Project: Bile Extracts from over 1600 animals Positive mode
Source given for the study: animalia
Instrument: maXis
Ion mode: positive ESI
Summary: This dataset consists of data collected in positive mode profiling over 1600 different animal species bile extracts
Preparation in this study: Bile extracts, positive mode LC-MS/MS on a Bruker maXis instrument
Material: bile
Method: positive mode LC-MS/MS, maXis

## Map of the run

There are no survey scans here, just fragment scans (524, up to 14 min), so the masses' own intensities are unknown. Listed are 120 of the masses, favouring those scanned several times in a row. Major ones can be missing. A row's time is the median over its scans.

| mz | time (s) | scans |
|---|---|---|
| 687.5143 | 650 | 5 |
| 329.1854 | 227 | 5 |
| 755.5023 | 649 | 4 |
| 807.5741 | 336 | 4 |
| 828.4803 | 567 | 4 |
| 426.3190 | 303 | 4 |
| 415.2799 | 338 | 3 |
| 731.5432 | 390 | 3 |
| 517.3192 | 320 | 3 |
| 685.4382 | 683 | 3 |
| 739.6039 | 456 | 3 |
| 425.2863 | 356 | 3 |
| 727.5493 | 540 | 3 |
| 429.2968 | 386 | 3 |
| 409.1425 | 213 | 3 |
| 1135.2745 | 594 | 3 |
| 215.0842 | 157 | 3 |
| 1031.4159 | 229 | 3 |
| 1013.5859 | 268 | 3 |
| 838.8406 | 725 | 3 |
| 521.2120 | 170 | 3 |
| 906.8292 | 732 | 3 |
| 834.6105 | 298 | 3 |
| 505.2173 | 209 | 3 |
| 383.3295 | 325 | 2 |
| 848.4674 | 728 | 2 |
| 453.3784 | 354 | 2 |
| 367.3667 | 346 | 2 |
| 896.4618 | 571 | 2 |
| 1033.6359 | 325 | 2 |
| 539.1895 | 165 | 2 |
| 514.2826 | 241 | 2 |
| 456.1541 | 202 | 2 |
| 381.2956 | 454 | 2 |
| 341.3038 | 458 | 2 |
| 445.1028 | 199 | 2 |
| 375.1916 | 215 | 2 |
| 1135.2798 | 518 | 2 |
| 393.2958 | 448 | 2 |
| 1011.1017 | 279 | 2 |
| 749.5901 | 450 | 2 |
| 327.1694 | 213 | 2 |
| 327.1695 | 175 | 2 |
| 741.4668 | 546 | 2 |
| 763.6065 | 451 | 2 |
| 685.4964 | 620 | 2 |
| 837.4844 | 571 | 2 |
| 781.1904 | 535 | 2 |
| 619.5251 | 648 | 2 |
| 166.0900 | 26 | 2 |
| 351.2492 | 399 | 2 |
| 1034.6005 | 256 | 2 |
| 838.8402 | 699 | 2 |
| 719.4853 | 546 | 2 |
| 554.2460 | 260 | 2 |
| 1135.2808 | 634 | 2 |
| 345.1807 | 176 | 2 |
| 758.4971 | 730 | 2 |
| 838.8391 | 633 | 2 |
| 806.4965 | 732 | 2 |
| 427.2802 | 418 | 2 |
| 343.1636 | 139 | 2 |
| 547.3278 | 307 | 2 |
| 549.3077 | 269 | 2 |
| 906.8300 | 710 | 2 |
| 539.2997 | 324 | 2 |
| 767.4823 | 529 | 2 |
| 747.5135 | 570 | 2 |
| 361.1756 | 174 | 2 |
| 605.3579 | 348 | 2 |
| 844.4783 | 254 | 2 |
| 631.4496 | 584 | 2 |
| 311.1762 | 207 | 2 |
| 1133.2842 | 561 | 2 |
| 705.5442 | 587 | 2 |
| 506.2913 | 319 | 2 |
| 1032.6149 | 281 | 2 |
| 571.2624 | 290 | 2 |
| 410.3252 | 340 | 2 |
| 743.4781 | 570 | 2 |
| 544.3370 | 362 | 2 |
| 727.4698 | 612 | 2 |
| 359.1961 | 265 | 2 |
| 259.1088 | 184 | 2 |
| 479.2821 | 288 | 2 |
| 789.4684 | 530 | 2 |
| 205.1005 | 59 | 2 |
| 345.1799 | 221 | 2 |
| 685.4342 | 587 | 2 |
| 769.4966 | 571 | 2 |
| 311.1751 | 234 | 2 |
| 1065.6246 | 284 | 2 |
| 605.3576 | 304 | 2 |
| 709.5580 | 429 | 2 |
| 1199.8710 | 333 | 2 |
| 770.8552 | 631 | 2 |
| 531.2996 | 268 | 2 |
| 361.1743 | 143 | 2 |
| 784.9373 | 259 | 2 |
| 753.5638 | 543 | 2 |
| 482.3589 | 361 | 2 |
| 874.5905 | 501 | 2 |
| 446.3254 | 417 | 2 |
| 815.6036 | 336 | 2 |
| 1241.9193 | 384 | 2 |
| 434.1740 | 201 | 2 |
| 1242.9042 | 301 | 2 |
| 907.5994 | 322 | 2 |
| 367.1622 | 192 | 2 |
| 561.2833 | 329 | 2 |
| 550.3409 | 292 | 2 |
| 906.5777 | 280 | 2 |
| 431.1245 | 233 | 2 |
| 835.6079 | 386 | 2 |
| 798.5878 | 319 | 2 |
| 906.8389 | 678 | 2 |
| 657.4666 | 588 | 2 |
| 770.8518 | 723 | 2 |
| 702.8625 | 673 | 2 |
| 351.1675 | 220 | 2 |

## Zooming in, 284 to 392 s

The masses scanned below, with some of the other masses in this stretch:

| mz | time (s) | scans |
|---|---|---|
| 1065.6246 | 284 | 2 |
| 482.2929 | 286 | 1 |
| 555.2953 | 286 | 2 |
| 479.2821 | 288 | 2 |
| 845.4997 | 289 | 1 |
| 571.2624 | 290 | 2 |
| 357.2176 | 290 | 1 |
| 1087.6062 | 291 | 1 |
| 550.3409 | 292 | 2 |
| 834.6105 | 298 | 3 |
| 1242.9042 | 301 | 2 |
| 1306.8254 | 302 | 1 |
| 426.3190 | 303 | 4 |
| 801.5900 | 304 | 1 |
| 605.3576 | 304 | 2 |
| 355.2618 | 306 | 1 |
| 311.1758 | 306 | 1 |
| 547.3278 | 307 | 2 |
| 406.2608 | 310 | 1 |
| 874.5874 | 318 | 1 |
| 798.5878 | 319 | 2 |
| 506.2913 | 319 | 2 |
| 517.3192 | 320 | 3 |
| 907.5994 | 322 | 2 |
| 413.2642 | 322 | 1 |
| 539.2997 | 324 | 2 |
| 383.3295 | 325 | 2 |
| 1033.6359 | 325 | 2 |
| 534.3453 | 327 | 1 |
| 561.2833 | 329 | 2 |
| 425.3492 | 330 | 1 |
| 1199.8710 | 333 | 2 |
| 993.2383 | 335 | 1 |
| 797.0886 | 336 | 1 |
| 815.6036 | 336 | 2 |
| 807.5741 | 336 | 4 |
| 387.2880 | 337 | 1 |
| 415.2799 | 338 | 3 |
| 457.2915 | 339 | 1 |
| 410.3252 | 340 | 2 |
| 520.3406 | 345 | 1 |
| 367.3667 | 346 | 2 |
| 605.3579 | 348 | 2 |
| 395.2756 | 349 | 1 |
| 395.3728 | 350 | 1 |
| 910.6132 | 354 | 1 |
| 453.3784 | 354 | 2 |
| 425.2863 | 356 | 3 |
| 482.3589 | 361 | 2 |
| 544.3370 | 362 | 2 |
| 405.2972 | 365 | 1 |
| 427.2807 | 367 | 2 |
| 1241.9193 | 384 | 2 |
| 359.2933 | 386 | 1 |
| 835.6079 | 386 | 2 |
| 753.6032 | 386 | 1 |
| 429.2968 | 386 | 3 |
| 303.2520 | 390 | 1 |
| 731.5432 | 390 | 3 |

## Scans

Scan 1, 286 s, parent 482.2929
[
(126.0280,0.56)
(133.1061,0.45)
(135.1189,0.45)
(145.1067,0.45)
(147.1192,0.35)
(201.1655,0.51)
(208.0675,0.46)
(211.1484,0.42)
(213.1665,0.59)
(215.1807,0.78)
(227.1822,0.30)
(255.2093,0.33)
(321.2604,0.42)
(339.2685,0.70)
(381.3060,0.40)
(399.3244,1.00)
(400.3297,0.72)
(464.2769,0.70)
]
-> Composition C26H44NO5S+; not identified further. Another ion of the same compound would help confirm this.

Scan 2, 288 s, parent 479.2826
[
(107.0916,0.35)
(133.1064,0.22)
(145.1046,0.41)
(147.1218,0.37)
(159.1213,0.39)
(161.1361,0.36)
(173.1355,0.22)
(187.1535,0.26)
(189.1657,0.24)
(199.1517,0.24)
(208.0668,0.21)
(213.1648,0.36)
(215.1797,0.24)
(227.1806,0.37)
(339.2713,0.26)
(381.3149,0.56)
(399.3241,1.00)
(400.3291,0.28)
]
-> Mass differences fit SO3 to 399.3241. Likely formula C27H46O7S ([M+H-2H2O]+, ion C27H43O5S+).

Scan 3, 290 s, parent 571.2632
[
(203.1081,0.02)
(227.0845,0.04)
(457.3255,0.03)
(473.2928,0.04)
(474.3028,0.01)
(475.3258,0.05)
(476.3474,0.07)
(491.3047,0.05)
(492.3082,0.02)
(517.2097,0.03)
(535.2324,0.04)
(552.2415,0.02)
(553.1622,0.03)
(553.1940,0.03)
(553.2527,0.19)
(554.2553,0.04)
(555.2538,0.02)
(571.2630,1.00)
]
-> Mass differences fit H2O to 553.2527, SO3 to 491.3047. No confident formula. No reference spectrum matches.

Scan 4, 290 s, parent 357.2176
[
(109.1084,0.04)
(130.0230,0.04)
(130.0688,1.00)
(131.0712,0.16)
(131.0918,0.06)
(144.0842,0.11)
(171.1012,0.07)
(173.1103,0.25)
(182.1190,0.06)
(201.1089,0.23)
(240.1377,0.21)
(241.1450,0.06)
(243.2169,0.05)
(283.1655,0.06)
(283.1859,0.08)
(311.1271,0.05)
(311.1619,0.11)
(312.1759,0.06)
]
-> Best ion formula, uncertain: C21H29N2O3+. Some main peaks are unassigned, so the spectrum may be mixed.

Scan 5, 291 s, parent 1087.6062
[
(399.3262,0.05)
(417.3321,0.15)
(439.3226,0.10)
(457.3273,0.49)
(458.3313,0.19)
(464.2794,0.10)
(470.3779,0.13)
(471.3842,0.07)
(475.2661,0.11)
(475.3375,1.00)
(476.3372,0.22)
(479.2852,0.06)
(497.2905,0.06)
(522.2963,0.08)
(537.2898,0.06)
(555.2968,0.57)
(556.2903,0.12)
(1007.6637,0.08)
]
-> Composition C54H96NaO16S2+; not identified further.

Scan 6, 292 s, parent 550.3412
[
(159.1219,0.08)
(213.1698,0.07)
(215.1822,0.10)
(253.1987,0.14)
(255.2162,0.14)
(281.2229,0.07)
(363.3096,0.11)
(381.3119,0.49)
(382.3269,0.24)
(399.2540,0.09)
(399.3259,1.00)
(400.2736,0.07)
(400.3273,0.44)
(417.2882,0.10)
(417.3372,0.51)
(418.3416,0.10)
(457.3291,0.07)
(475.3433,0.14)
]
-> [M+NH4]+ of C27H48O8S; probably CC(CCCC(C)(O)COS(=O)(=O)O)C1CCC2C3C(O)CC4CC(O)CCC4(C)C3CC(O)C12C or a near isomer.
Candidates for C27H48O8S [M+NH4]+, with the chance of each:
- 0.08 CC(CCCC(C)(O)COS(=O)(=O)O)C1CCC2C3C(O)CC4CC(O)CCC4(C)C3CC(O)C12C
- 0.04 5b-Cyprinol sulfate, CC(CCCC(CO)COS(=O)(=O)O)C1CCC2C3C(O)CC4CC(O)CCC4(C)C3CC(O)C12C
- 0.04 CC(COS(=O)(=O)O)C(O)CCC(C)C1CCC2C3C(O)CC4CC(O)CCC4(C)C3CC(O)C12C
- 0.84 none of these

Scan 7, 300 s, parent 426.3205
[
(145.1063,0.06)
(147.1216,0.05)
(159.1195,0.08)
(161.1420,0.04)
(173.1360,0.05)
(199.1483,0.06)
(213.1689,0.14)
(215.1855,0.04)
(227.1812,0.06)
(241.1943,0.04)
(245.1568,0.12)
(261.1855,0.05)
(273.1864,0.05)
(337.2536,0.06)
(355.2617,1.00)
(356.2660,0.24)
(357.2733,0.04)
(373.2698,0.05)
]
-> Tentatively cholic acid, CC(CCC(=O)O)C1CCC2C3C(O)CC4CC(O)CCC4(C)C3CC(O)C12C or a related isomer (C24H40O5, [M+NH4]+). This scan alone may not settle the call.
Candidates for C24H40O5 [M+NH4]+, with the chance of each:
- 0.31 cholic acid, CC(CCC(=O)O)C1CCC2C3C(O)CC4CC(O)CCC4(C)C3CC(O)C12C
- 0.08 Muricholic acid, CC(CCC(=O)O)C1CCC2C3C(O)C(O)C4CC(O)CCC4(C)C3CCC12C
- 0.04 1,3,12-Trihydroxycholan-24-oic acid, CC(CCC(=O)O)C1CCC2C3CCC4CC(O)CC(O)C4(C)C3CC(O)C12C
- 0.03 1beta,3alpha,7alpha-Trihydroxy-5beta-cholan-24-oic Acid, CC(CCC(=O)O)C1CCC2C3C(O)CC4CC(O)CC(O)C4(C)C3CCC12C
- 0.54 none of these

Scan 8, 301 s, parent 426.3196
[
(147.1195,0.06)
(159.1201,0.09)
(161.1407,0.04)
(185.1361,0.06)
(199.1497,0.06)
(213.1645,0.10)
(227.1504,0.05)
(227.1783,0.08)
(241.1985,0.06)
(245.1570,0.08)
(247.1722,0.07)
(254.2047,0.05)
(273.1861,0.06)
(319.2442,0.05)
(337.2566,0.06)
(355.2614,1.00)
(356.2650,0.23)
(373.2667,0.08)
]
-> Likely formula C24H40O5 ([M+NH4]+, ion C24H44NO5+). This scan alone may not settle the call.
Candidates for C24H40O5 [M+NH4]+, with the chance of each:
- 0.25 Muricholic acid, CC(CCC(=O)O)C1CCC2C3C(O)C(O)C4CC(O)CCC4(C)C3CCC12C
- 0.08 cholic acid, CC(CCC(=O)O)C1CCC2C3C(O)CC4CC(O)CCC4(C)C3CC(O)C12C
- 0.03 CC(CCC(=O)O)C1CC(O)C2C3CCC4CC(O)CCC4(C)C3C(O)CC12C
- 0.03 CC(CCC(=O)O)C1CCC2C3C(O)CC4CCC(O)CC4(C)C3CC(O)C12C
- 0.61 none of these

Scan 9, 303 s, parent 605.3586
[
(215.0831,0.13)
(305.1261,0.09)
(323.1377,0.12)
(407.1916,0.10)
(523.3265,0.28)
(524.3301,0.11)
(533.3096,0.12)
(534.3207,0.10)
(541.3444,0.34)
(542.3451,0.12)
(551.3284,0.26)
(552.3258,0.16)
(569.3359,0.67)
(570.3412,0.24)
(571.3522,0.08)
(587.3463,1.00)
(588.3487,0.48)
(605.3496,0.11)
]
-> Mass differences fit H2O to 587.3463, 2 H2O to 569.3359, 3 H2O to 551.3284, CH2O2 + H2O to 541.3444. Best ion formula, uncertain: C36H49N2O6+.

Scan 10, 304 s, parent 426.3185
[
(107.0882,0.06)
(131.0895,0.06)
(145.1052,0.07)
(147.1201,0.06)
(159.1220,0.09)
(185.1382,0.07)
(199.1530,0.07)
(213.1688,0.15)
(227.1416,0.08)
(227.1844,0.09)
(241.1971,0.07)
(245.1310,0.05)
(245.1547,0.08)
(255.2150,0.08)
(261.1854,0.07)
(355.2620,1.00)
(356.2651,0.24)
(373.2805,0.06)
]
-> Likely formula C24H40O5 ([M+NH4]+, ion C24H44NO5+). This scan alone may not settle the call.
Candidates for C24H40O5 [M+NH4]+, with the chance of each:
- 0.14 Muricholic acid, CC(CCC(=O)O)C1CCC2C3C(O)C(O)C4CC(O)CCC4(C)C3CCC12C
- 0.05 avicholic acid, CC(CCC(=O)O)C1C(O)CC2C3C(O)CC4CC(O)CCC4(C)C3CCC21C
- 0.05 1beta,3alpha,7alpha-Trihydroxy-5beta-cholan-24-oic Acid, CC(CCC(=O)O)C1CCC2C3C(O)CC4CC(O)CC(O)C4(C)C3CCC12C
- 0.04 cholic acid, CC(CCC(=O)O)C1CCC2C3C(O)CC4CC(O)CCC4(C)C3CC(O)C12C
- 0.04 CC(CCC(=O)O)C1CC(O)C2C3CCC4CC(O)CCC4(C)C3C(O)CC12C
- 0.68 none of these

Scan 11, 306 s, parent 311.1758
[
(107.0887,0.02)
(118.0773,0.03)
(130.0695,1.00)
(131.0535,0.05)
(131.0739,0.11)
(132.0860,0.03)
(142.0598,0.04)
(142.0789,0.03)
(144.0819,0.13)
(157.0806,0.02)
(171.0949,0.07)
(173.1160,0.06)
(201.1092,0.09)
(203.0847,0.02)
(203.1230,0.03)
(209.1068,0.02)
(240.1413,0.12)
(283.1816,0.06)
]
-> Best ion formula, uncertain: C19H23N2O2+. Some main peaks are unassigned, so the spectrum may be mixed.

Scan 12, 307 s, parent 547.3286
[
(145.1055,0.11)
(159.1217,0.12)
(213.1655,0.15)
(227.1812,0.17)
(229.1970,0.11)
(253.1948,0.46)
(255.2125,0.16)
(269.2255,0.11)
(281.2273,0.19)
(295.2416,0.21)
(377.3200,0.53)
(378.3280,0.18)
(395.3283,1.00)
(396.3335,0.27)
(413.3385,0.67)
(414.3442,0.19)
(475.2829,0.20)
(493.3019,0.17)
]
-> Likely formula C28H50O8S ([M+H]+, ion C28H51O8S+).

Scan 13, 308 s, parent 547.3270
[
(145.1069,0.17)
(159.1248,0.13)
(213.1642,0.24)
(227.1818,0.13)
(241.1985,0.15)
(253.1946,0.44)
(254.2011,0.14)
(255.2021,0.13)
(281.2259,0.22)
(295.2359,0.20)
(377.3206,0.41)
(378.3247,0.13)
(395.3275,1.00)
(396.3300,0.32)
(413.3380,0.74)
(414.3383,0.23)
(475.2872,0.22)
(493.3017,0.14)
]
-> Likely formula C28H50O8S ([M+H]+, ion C28H51O8S+). Some main peaks are unassigned, so the spectrum may be mixed.

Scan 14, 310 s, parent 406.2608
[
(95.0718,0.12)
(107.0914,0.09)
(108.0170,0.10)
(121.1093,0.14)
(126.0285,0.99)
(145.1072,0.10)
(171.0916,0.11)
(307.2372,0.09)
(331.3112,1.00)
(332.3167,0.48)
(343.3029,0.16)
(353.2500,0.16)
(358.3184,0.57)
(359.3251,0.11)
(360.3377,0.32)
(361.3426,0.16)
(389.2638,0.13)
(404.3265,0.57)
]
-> Best ion formula, uncertain: C23H36NO5+. The call may need more than this one scan. Some main peaks are unassigned, so the spectrum may be mixed.

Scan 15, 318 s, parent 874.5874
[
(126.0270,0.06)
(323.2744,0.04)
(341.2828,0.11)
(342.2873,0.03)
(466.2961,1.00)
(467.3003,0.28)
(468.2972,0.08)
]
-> Likely formula C50H83NO9S ([M+H]+, ion C50H84NO9S+).

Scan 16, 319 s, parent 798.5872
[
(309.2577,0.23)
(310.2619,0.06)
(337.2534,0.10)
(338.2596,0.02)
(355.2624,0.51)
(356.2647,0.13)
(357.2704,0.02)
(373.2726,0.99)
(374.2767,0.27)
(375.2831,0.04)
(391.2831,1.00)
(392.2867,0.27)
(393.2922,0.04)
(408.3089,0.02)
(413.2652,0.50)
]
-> Composition C48H80NO8+; not identified further. Another ion of the same compound would help confirm this.

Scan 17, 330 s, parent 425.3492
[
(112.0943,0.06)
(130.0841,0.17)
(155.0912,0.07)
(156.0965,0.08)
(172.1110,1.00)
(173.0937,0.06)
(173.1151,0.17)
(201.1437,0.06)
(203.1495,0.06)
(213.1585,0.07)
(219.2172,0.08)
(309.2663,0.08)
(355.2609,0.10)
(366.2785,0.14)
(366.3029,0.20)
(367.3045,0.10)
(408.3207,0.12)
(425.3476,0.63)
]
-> Mass differences fit NH3 to 408.3207. Best ion formula, uncertain: C23H45N4O3+.

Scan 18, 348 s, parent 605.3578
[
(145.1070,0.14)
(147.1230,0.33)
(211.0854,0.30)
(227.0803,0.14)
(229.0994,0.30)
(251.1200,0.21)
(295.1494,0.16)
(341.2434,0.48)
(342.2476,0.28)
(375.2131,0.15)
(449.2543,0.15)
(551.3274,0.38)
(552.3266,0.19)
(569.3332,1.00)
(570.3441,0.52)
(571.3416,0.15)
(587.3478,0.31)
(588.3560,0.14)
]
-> Mass differences fit H2O to 587.3478, 3 H2O to 551.3274. Small ions: 147.1230 C5H15N4O+, 145.1070 C5H13N4O+. No confident formula. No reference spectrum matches.

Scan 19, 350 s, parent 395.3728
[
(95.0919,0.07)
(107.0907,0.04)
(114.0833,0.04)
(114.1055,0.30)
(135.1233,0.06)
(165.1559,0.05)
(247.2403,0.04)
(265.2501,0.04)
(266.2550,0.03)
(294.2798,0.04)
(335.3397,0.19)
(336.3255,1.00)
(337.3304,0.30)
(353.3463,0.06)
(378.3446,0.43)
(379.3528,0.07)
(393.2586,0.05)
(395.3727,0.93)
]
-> Likely formula C23H46N4O ([M+H]+, ion C23H47N4O+). Class: Fatty Acyls.

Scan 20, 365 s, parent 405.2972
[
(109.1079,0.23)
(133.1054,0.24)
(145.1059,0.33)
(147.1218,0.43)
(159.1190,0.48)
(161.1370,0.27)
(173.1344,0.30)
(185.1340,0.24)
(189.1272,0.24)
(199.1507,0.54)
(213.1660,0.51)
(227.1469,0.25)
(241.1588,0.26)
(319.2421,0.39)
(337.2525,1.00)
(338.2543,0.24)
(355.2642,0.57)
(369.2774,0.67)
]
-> Mass differences fit 2 H2O to 369.2774. Best ion formula, uncertain: C25H41O4+. This scan alone may not settle the call. Some main peaks are unassigned, so the spectrum may be mixed.

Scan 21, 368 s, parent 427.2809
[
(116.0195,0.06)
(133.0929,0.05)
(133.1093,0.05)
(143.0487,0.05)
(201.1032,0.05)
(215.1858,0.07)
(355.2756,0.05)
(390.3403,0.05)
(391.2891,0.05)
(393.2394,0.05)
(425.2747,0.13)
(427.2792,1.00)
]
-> Best ion formula, uncertain: C25H40NaO4+. Another ion of the same compound would help confirm this.

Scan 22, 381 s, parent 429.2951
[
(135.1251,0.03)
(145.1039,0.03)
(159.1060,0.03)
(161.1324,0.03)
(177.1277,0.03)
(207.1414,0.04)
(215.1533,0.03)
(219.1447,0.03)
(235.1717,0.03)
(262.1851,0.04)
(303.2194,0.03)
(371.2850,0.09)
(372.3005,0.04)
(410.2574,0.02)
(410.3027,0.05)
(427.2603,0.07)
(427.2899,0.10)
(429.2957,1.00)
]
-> Best ion formula, uncertain: C25H42NaO4+. This scan alone may not settle the call.

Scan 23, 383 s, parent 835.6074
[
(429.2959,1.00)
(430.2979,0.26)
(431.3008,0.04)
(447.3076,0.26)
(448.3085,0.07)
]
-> Best ion formula, uncertain: C50H84NaO8+.

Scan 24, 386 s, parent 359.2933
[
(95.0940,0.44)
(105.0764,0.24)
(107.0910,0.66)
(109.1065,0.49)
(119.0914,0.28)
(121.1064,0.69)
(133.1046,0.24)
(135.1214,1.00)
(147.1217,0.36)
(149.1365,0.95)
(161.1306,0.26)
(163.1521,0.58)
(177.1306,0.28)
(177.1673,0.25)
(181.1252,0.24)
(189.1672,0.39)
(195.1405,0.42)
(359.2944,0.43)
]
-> Composition C24H39O2+; not identified further. Some main peaks are unassigned, so the spectrum may be mixed.

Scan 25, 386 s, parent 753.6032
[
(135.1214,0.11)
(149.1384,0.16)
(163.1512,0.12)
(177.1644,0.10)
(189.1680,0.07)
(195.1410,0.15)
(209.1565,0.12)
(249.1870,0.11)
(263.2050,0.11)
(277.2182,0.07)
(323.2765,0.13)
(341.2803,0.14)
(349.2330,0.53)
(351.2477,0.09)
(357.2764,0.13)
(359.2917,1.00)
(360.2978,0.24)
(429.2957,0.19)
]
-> Composition C48H81O6+; not identified further. This scan alone may not settle the call. Some main peaks are unassigned, so the spectrum may be mixed.

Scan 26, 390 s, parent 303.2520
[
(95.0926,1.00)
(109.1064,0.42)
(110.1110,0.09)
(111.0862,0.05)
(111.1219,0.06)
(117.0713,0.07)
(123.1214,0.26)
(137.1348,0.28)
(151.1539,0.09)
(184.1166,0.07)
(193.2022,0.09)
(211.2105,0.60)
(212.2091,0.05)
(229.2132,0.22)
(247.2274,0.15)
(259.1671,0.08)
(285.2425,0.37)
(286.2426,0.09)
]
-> Mass differences fit H2O to 285.2425. Composition C17H35O4+; not identified further. Some main peaks are unassigned, so the spectrum may be mixed.

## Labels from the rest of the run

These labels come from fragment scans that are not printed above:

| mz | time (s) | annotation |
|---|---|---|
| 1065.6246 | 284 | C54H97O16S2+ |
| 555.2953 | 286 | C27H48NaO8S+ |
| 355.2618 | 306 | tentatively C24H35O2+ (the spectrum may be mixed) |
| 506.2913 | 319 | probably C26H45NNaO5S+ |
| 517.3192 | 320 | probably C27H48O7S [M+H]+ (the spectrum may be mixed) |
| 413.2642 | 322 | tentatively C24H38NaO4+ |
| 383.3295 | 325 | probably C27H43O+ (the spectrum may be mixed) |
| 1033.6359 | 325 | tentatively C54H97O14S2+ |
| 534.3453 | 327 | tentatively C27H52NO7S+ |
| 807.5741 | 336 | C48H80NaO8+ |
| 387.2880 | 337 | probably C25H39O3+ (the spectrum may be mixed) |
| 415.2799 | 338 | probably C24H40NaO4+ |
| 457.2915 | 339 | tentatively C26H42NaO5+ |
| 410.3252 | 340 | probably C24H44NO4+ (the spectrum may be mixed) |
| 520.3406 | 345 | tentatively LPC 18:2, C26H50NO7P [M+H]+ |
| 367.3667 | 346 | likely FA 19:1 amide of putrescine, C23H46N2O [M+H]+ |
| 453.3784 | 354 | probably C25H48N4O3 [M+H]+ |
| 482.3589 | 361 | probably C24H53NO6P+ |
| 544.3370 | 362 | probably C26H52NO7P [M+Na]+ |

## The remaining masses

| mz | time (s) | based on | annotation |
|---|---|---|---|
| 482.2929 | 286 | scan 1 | probably C26H44NO5S+ |
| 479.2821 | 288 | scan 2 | probably C27H46O7S [M+H-2H2O]+ |
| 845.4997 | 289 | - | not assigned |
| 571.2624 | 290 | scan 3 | not assigned |
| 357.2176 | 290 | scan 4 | tentatively C21H29N2O3+ (the spectrum may be mixed) |
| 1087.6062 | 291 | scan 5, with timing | probably [2M+Na]+ of the molecule that gives 550.3409 (C27H48O8S) |
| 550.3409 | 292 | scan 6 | likely CC(CCCC(C)(O)COS(=O)(=O)O)C1CCC2C3C(O)CC4CC(O)CCC4(C)C3CC(O)C12C or an isomer, C27H48O8S [M+NH4]+ |
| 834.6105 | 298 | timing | probably [2M+NH4]+ of the molecule that gives 426.3190 (tentatively cholic acid or an isomer) |
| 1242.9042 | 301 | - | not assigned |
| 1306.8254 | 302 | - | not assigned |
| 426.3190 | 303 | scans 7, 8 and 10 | tentatively cholic acid or an isomer, C24H40O5 [M+NH4]+ |
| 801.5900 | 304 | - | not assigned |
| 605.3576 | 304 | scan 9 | tentatively C36H49N2O6+ |
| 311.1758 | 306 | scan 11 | tentatively C19H23N2O2+ (the spectrum may be mixed) |
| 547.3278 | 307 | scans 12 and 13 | probably C28H50O8S [M+H]+ |
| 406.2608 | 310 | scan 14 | tentatively C23H36NO5+ (the spectrum may be mixed) |
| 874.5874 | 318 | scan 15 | probably C50H83NO9S [M+H]+ |
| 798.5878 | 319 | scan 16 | probably C48H80NO8+ |
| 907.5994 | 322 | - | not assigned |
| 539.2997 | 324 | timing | probably [M+Na]+ of the molecule that gives 517.3192 (C27H48O7S) |
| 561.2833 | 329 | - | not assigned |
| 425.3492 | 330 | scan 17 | tentatively C23H45N4O3+ |
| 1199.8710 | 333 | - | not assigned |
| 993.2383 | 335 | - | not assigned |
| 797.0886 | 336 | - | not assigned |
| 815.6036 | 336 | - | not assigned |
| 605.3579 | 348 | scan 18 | not assigned |
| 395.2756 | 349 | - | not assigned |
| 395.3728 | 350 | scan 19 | probably C23H46N4O [M+H]+ |
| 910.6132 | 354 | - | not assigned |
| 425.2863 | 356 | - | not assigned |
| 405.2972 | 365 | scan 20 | tentatively C25H41O4+ (the spectrum may be mixed) |
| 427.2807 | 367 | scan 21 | tentatively C25H40NaO4+ |
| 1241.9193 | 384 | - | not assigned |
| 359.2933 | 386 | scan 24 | probably C24H39O2+ (the spectrum may be mixed) |
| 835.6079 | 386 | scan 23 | tentatively C50H84NaO8+ |
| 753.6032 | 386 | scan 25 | probably C48H81O6+ (the spectrum may be mixed) |
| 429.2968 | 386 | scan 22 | tentatively C25H42NaO4+ |
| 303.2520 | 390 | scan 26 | probably C17H35O4+ (the spectrum may be mixed) |
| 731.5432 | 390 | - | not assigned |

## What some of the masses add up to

- At 292 s, 2 masses probably come from one molecule, likely CC(CCCC(C)(O)COS(=O)(=O)O)C1CCC2C3C(O)CC4CC(O)CCC4(C)C3CC(O)C12C or an isomer (C27H48O8S): 550.3409 [M+NH4]+ and 1087.6062 [2M+Na]+.
- At 303 s, 2 masses probably come from one molecule, tentatively cholic acid or an isomer (C24H40O5): 426.3190 [M+NH4]+ and 834.6105 [2M+NH4]+.
- At 320 s, 2 masses probably come from one molecule, C27H48O7S: 517.3192 [M+H]+ and 539.2997 [M+Na]+.